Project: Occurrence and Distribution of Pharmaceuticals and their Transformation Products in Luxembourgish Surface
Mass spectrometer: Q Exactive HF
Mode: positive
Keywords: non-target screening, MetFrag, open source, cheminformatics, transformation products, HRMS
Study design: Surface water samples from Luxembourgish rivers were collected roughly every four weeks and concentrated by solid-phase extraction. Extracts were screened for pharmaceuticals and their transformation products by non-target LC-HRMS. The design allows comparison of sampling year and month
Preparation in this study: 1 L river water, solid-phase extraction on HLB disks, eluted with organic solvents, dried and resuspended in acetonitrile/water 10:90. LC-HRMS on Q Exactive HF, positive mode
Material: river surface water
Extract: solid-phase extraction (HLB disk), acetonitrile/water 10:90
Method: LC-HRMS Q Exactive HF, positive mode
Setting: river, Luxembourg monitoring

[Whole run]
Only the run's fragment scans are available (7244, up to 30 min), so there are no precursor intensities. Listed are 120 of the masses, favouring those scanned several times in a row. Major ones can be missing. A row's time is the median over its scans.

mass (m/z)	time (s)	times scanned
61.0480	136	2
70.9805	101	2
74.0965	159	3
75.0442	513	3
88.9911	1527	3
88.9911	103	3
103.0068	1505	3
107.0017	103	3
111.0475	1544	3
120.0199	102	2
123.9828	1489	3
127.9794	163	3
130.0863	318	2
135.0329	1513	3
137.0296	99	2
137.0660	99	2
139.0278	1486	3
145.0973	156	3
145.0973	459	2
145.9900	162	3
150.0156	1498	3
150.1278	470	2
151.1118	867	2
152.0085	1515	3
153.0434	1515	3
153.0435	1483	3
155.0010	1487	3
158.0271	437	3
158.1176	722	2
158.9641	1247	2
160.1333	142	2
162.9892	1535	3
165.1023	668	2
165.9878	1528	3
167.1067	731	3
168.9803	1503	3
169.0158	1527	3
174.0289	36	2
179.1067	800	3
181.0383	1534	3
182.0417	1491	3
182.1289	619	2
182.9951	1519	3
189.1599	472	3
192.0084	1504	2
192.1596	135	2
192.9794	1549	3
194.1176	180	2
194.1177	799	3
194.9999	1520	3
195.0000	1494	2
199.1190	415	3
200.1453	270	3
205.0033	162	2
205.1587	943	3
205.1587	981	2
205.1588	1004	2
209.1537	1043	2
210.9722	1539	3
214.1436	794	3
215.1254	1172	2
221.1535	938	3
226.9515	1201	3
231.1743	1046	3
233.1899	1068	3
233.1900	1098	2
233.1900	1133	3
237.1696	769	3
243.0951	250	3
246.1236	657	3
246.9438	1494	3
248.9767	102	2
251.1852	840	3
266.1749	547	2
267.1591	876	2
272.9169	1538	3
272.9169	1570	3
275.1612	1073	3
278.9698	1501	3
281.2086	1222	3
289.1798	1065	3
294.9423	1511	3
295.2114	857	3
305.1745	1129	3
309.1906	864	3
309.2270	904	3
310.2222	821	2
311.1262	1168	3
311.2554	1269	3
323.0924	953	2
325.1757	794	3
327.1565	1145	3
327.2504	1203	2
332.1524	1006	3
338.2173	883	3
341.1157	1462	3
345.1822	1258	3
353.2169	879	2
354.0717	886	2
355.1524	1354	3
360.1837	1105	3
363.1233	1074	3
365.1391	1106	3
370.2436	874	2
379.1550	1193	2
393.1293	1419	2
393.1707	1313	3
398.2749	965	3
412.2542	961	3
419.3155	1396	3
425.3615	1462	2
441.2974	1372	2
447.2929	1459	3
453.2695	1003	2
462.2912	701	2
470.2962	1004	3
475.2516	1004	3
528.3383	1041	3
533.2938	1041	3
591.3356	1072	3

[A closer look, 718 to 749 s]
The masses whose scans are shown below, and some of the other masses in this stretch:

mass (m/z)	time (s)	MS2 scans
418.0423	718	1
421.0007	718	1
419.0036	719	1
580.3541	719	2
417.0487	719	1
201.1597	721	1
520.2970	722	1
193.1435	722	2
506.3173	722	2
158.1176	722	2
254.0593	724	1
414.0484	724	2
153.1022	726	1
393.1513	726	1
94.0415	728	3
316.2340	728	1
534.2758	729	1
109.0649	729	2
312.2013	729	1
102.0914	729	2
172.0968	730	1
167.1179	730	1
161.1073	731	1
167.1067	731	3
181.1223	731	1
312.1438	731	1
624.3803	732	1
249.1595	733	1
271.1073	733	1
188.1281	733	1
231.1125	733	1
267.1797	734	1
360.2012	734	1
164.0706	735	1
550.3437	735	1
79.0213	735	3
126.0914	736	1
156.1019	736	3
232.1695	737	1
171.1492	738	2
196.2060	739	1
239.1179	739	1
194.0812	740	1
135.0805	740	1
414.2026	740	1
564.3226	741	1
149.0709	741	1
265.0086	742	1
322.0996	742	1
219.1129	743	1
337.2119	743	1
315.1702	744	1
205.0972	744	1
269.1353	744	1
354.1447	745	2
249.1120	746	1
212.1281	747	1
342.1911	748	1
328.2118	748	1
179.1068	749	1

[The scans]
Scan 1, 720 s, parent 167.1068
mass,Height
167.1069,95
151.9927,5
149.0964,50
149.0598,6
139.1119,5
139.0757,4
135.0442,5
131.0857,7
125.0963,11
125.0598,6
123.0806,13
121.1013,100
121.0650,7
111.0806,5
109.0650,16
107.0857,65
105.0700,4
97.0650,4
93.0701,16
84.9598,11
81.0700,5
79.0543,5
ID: Composition C10H15O2+; not identified further. May be an in-source fragment.
Assigned peaks:
  79.0543 = C6H7+
  81.0700 = C6H9+
  93.0701 = C7H9+
  97.0650 = C6H9O+
  105.0700 = C8H9+
  107.0857 = C8H11+
  109.0650 = C7H9O+
  111.0806 = C7H11O+
  121.0650 = C8H9O+
  121.1013 = C9H13+
  123.0806 = C8H11O+
  125.0598 = C7H9O2+
  125.0963 = C8H13O+
  131.0857 = C10H11+
  139.0757 = C8H11O2+
  139.1119 = C9H15O+
  149.0964 = C10H13O+
  167.1069 = precursor

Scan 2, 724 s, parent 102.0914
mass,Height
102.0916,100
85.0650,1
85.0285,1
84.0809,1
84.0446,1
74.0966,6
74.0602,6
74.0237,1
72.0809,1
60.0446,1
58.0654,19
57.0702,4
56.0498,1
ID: Composition C5H12NO+; not identified further.
Assigned peaks:
  56.0498 = C3H6N+
  57.0702 = C4H9+
  58.0654 = C3H8N+
  60.0446 = C2H6NO+
  72.0809 = C4H10N+
  74.0602 = C3H8NO+
  74.0966 = C4H12N+
  84.0809 = C5H10N+
  102.0916 = precursor

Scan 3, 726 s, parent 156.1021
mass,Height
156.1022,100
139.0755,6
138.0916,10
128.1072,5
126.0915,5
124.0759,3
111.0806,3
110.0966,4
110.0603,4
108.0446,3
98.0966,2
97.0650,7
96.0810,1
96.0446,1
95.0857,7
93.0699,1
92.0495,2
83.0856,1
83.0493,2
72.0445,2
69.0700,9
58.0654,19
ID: Composition C8H14NO2+; not identified further.
Assigned peaks:
  58.0654 = C3H8N+
  69.0700 = C5H9+
  72.0445 = C3H6NO+
  83.0493 = C5H7O+
  83.0856 = C6H11+
  92.0495 = C6H6N+
  93.0699 = C7H9+
  95.0857 = C7H11+
  96.0446 = C5H6NO+
  96.0810 = C6H10N+
  97.0650 = C6H9O+
  98.0966 = C6H12N+
  108.0446 = C6H6NO+
  110.0603 = C6H8NO+
  110.0966 = C7H12N+
  111.0806 = C7H11O+
  124.0759 = C7H10NO+
  126.0915 = C7H12NO+
  128.1072 = C7H14NO+
  138.0916 = C8H12NO+
  139.0755 = C8H11O2+
  156.1022 = precursor

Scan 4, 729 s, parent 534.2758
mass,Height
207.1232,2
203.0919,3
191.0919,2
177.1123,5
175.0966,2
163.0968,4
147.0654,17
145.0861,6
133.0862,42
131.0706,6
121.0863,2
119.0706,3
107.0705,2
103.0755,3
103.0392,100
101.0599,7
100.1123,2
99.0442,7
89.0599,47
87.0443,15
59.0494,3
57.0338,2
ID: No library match. Formula candidates: C21H44NO14+ 0.51. The first would be C21H40O14 as [M+NH4]+. Assuming C21H44NO14+: peaks explained: 177.1123 C8H17O4+, 147.0654 C6H11O4+, 145.0861 C7H13O3+, 133.0862 C6H13O3+, 131.0706 C6H11O3+, 103.0392 C4H7O3+, 101.0599 C5H9O2+, 99.0442 C5H7O2+, 89.0599 C4H9O2+, 87.0443 C4H7O2+.

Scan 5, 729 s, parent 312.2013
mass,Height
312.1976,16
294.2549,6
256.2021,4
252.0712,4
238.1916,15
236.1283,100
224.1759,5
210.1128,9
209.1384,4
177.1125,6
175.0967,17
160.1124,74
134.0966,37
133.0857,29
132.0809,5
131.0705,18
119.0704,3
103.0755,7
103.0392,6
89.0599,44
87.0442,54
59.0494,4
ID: Ion formula probably C13H30NO7+.
Assigned peaks:
  59.0494 = C3H7O+
  87.0442 = C4H7O2+
  89.0599 = C4H9O2+
  103.0392 = C4H7O3+
  103.0755 = C5H11O2+
  131.0705 = C6H11O3+
  132.0809 = C9H10N+
  133.0857 = C6H13O3+
  134.0966 = C9H12N+
  160.1124 = C11H14N+
  177.1125 = C8H17O4+
  210.1128 = C11H16NO3+

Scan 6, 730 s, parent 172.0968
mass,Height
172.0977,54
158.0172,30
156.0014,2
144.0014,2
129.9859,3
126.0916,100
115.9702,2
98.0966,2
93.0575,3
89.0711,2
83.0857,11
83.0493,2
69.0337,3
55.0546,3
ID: C8H14NO3+; most likely C8H13NO3 as [M+H]+. No structure assigned.
Assigned peaks:
  83.0857 = C6H11+
  126.0916 = C7H12NO+
  172.0977 = precursor

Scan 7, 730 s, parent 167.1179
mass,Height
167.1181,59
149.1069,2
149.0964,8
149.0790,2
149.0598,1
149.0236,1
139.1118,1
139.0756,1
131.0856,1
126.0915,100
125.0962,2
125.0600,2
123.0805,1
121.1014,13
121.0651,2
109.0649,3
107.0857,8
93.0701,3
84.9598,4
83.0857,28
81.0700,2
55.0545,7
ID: Composition C9H15N2O+; not identified further.
Assigned peaks:
  55.0545 = C4H7+
  83.0857 = C6H11+
  107.0857 = C8H11+
  126.0915 = C7H12NO+
  167.1181 = precursor

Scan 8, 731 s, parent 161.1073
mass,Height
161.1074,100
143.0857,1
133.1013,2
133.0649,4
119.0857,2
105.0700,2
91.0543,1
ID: C10H13N2+; most likely C10H12N2 as [M+H]+. No structure assigned.

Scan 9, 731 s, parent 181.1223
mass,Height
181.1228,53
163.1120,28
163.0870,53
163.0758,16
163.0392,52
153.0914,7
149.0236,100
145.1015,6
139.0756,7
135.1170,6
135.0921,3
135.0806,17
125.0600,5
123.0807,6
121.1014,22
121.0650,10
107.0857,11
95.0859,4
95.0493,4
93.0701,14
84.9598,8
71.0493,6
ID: Composition C11H17O2+; not identified further.

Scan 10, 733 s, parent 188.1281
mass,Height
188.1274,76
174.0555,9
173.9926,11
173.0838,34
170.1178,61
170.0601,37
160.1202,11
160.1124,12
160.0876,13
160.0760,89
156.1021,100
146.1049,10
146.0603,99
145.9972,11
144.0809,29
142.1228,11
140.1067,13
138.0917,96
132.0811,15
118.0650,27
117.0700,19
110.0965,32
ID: C9H18NO3+; most likely C9H17NO3 as [M+H]+. No structure assigned.

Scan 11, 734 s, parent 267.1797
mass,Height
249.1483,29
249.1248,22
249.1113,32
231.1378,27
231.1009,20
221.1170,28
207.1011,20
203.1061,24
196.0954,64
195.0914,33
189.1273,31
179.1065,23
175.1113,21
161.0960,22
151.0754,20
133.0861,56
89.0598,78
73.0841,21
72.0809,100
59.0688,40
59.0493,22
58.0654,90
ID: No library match. No formula scored well. Small ions: 133.0861 C6H13O3+, 89.0598 C4H9O2+, 72.0809 C4H10N+, 59.0493 C3H7O+, 58.0654 C3H8N+. Commonly read as 133.0861 (polyethylene glycol unit), 89.0598 (polyethylene glycol unit), though other structures fit.

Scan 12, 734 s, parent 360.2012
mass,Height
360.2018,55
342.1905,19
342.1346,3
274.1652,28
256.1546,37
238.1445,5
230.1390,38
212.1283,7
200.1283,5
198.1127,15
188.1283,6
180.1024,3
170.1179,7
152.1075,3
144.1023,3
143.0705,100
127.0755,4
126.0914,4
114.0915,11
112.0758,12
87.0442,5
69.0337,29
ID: C17H30NO7+; most likely C17H29NO7 as [M+H]+. No structure assigned.
Assigned peaks:
  69.0337 = C4H5O+
  87.0442 = C4H7O2+
  112.0758 = C6H10NO+
  114.0915 = C6H12NO+
  143.0705 = C7H11O3+
  170.1179 = C9H16NO2+
  188.1283 = C9H18NO3+
  198.1127 = C10H16NO3+
  200.1283 = C10H18NO3+
  212.1283 = C11H18NO3+
  230.1390 = C11H20NO4+
  238.1445 = C13H20NO3+
  256.1546 = C13H22NO4+
  274.1652 = C13H24NO5+
  342.1905 = C17H28NO6+
  360.2018 = precursor
Chance of each structure for C17H29NO7 [M+H]+:
  C=C(C)C(=O)OCC(O)CN(CC(C)O)CC(O)COC(=O)C(=C)C (in silico): 0.14
  something else: 0.86

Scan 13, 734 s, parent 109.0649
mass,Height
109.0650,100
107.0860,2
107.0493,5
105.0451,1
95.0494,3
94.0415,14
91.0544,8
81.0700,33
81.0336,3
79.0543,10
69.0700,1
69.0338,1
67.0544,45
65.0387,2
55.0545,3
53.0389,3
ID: Composition C7H9O+; not identified further.
Assigned peaks:
  53.0389 = C4H5+
  55.0545 = C4H7+
  65.0387 = C5H5+
  67.0544 = C5H7+
  79.0543 = C6H7+
  81.0336 = C5H5O+
  81.0700 = C6H9+
  91.0544 = C7H7+
  94.0415 = C6H6O+•
  95.0494 = C6H7O+
  109.0650 = precursor

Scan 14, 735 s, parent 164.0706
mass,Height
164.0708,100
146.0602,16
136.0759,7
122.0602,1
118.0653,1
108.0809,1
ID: C9H10NO2+; most likely C9H9NO2 as [M+H]+. No structure assigned.
Assigned peaks:
  118.0653 = C8H8N+
  122.0602 = C7H8NO+
  136.0759 = C8H10NO+
  146.0602 = C9H8NO+
  164.0708 = precursor

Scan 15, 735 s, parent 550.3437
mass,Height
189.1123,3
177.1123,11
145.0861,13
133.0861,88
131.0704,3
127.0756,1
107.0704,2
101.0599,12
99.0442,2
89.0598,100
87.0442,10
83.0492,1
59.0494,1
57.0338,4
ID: Tentatively OCCOCCOCCOCC(COCCOCCO)(COCCOCCO)COCCOCCO or a related isomer (C23H48O13, [M+NH4]+).
Assigned peaks:
  87.0442 = C4H7O2+
  89.0598 = C4H9O2+
  101.0599 = C5H9O2+
  133.0861 = C6H13O3+
  145.0861 = C7H13O3+
  177.1123 = C8H17O4+

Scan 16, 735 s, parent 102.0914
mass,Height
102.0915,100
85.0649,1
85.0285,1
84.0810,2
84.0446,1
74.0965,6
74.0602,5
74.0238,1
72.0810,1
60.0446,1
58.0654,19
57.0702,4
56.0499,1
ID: Composition C5H12NO+; not identified further.
Assigned peaks:
  56.0499 = C3H6N+
  57.0702 = C4H9+
  58.0654 = C3H8N+
  60.0446 = C2H6NO+
  72.0810 = C4H10N+
  74.0602 = C3H8NO+
  74.0965 = C4H12N+
  84.0810 = C5H10N+
  102.0915 = precursor

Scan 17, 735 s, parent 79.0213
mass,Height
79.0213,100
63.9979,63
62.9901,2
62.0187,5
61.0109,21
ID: Best structure, with high confidence: Dimethyl sulfoxide, C[S+](C)[O-] (C2H6OS, [M+H]+).
Assigned peaks:
  61.0109 = C2H5S+
  79.0213 = precursor
Chance of each structure for C2H6OS [M+H]+:
  Dimethyl sulfoxide, C[S+](C)[O-]: 0.90
  something else: 0.10

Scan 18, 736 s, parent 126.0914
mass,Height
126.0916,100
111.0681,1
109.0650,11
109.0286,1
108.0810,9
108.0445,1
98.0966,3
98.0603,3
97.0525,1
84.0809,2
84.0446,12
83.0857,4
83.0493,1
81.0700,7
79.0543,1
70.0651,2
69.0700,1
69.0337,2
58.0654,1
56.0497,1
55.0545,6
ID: Composition C7H12NO+; not identified further.
Assigned peaks:
  55.0545 = C4H7+
  56.0497 = C3H6N+
  58.0654 = C3H8N+
  69.0337 = C4H5O+
  69.0700 = C5H9+
  70.0651 = C4H8N+
  79.0543 = C6H7+
  81.0700 = C6H9+
  83.0493 = C5H7O+
  83.0857 = C6H11+
  84.0446 = C4H6NO+
  84.0809 = C5H10N+
  98.0603 = C5H8NO+
  98.0966 = C6H12N+
  108.0810 = C7H10N+
  109.0650 = C7H9O+
  126.0916 = precursor

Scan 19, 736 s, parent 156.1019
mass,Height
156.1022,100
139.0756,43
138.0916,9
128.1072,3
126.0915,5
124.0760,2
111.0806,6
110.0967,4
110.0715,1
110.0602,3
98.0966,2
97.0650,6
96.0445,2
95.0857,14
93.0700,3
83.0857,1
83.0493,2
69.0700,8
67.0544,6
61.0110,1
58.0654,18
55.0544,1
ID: Composition C8H14NO2+; not identified further.
Assigned peaks:
  58.0654 = C3H8N+
  67.0544 = C5H7+
  69.0700 = C5H9+
  93.0700 = C7H9+
  95.0857 = C7H11+
  96.0445 = C5H6NO+
  97.0650 = C6H9O+
  110.0602 = C6H8NO+
  110.0967 = C7H12N+
  111.0806 = C7H11O+
  124.0760 = C7H10NO+
  126.0915 = C7H12NO+
  128.1072 = C7H14NO+
  138.0916 = C8H12NO+
  139.0756 = C8H11O2+
  156.1022 = precursor

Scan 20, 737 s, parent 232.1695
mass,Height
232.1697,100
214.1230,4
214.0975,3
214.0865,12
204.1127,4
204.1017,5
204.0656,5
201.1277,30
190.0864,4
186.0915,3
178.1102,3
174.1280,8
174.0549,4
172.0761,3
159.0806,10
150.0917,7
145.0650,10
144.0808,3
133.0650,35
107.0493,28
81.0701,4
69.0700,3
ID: Composition C15H22NO+; not identified further.
Assigned peaks:
  69.0700 = C5H9+
  81.0701 = C6H9+
  107.0493 = C7H7O+
  133.0650 = C9H9O+
  144.0808 = C10H10N+
  145.0650 = C10H9O+
  150.0917 = C9H12NO+
  159.0806 = C11H11O+
  174.1280 = C12H16N+
  201.1277 = C14H17O+
  232.1697 = precursor

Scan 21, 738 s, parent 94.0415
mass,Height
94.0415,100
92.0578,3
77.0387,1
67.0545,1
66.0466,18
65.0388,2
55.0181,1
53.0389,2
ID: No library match. No formula scored well. Losses from the precursor: CO to 66.0466. Small ions: 65.0388 C5H5+, 55.0181 C3H3O+, 53.0389 C4H5+.

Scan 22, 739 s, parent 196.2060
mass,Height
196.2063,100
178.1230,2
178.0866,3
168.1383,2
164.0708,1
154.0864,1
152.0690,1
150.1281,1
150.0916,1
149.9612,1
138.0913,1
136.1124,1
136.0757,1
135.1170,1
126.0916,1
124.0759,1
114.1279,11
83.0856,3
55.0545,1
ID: Likely N,N-Dicyclohexylmethylamine, CN(C1CCCCC1)C1CCCCC1 (C13H25N, [M+H]+).
Assigned peaks:
  55.0545 = C4H7+
  83.0856 = C6H11+ (piece *C1CCCCC1)
  114.1279 = C7H16N+ (piece *N(C)C1CCCCC1)
  196.2063 = precursor
Chance of each structure for C13H25N [M+H]+:
  N,N-Dicyclohexylmethylamine, CN(C1CCCCC1)C1CCCCC1: 0.78
  something else: 0.22

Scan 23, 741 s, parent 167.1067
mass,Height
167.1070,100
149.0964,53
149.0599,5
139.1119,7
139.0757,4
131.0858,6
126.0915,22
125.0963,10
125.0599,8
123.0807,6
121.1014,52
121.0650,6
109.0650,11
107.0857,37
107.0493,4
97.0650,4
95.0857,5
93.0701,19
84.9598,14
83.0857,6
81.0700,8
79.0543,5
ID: Composition C10H15O2+; not identified further.
Assigned peaks:
  79.0543 = C6H7+
  81.0700 = C6H9+
  83.0857 = C6H11+
  93.0701 = C7H9+
  95.0857 = C7H11+
  97.0650 = C6H9O+
  107.0493 = C7H7O+
  107.0857 = C8H11+
  109.0650 = C7H9O+
  121.0650 = C8H9O+
  121.1014 = C9H13+
  123.0807 = C8H11O+
  125.0599 = C7H9O2+
  125.0963 = C8H13O+
  131.0858 = C10H11+
  139.0757 = C8H11O2+
  139.1119 = C9H15O+
  149.0964 = C10H13O+
  167.1070 = precursor

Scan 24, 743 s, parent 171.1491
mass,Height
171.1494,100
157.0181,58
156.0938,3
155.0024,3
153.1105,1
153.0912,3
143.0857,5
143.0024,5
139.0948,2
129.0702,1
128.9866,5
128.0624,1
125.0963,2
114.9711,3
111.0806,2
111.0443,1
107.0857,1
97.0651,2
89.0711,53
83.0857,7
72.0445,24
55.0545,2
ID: Ion formula probably C9H19N2O+.
Assigned peaks:
  72.0445 = C3H6NO+
  83.0857 = C6H11+
  89.0711 = C3H9N2O+
  171.1494 = precursor

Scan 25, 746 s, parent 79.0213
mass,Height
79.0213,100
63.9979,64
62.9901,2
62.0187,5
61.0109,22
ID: Best structure, with high confidence: Dimethyl sulfoxide, C[S+](C)[O-] (C2H6OS, [M+H]+).
Assigned peaks:
  61.0109 = C2H5S+
  79.0213 = precursor
Chance of each structure for C2H6OS [M+H]+:
  Dimethyl sulfoxide, C[S+](C)[O-]: 0.90
  something else: 0.10

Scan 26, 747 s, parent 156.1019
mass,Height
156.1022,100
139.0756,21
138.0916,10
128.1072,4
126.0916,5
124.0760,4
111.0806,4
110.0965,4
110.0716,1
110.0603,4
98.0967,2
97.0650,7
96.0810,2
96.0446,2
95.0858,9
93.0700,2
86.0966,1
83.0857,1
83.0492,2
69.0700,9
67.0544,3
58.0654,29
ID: Composition C8H14NO2+; not identified further.
Assigned peaks:
  58.0654 = C3H8N+
  67.0544 = C5H7+
  69.0700 = C5H9+
  83.0492 = C5H7O+
  83.0857 = C6H11+
  86.0966 = C5H12N+
  93.0700 = C7H9+
  95.0858 = C7H11+
  96.0446 = C5H6NO+
  96.0810 = C6H10N+
  97.0650 = C6H9O+
  98.0967 = C6H12N+
  110.0603 = C6H8NO+
  110.0965 = C7H12N+
  111.0806 = C7H11O+
  124.0760 = C7H10NO+
  126.0916 = C7H12NO+
  128.1072 = C7H14NO+
  138.0916 = C8H12NO+
  139.0756 = C8H11O2+
  156.1022 = precursor

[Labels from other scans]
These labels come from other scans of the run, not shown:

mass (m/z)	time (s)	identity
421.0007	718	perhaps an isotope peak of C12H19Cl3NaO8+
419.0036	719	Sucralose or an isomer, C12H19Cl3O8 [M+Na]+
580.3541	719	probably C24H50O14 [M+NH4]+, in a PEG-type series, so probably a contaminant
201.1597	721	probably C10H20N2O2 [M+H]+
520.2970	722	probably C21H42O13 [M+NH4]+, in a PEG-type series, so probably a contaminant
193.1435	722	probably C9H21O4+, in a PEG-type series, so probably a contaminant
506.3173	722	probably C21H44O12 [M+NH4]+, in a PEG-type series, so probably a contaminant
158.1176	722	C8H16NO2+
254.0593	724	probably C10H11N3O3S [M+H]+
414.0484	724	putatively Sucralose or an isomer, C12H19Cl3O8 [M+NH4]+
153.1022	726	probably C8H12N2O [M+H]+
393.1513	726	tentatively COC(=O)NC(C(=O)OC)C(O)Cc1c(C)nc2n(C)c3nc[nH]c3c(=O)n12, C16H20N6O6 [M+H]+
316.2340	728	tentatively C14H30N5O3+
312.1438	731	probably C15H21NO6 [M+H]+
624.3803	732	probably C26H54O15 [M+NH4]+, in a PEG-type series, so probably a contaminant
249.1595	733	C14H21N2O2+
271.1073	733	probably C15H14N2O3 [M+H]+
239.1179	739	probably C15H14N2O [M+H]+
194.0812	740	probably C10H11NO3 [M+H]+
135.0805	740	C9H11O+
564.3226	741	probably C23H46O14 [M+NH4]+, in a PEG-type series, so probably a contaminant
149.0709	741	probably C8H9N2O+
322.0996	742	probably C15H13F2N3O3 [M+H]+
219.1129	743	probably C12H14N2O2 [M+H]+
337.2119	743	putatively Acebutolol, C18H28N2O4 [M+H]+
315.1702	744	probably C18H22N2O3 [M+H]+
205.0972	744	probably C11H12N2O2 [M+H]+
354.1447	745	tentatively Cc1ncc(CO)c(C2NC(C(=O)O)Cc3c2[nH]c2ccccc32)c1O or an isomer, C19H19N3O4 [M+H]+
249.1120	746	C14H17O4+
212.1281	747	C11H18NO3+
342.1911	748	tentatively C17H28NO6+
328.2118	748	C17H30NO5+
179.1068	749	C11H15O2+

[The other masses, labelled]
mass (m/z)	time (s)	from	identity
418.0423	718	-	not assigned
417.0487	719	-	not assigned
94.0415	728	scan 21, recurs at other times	not assigned (perhaps background, or a peak's tail)
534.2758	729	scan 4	not assigned
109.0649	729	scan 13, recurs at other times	C7H9O+ (perhaps background, or a peak's tail)
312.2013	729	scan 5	tentatively C13H30NO7+
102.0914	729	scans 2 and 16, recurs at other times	C5H12NO+ (perhaps background, or a peak's tail)
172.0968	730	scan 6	probably C8H13NO3 [M+H]+
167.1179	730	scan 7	C9H15N2O+
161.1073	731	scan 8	probably C10H12N2 [M+H]+
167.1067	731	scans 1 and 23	C10H15O2+
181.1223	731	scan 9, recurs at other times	probably C11H17O2+ (perhaps background, or a peak's tail)
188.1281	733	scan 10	probably C9H17NO3 [M+H]+
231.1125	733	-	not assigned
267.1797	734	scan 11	not assigned
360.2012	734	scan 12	probably C17H29NO7 [M+H]+
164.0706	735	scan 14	probably C9H9NO2 [M+H]+
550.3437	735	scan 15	tentatively OCCOCCOCCOCC(COCCOCCO)(COCCOCCO)COCCOCCO or an isomer, C23H48O13 [M+NH4]+, usually a lab contaminant
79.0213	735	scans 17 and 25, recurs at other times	Dimethyl sulfoxide, C2H6OS [M+H]+, usually a lab contaminant (perhaps background, or a peak's tail)
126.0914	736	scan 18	C7H12NO+
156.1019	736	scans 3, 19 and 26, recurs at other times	C8H14NO2+ (perhaps background, or a peak's tail)
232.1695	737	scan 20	C15H22NO+
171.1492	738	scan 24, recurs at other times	tentatively C9H19N2O+ (perhaps background, or a peak's tail)
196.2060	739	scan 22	likely N,N-Dicyclohexylmethylamine, C13H25N [M+H]+, usually a lab contaminant
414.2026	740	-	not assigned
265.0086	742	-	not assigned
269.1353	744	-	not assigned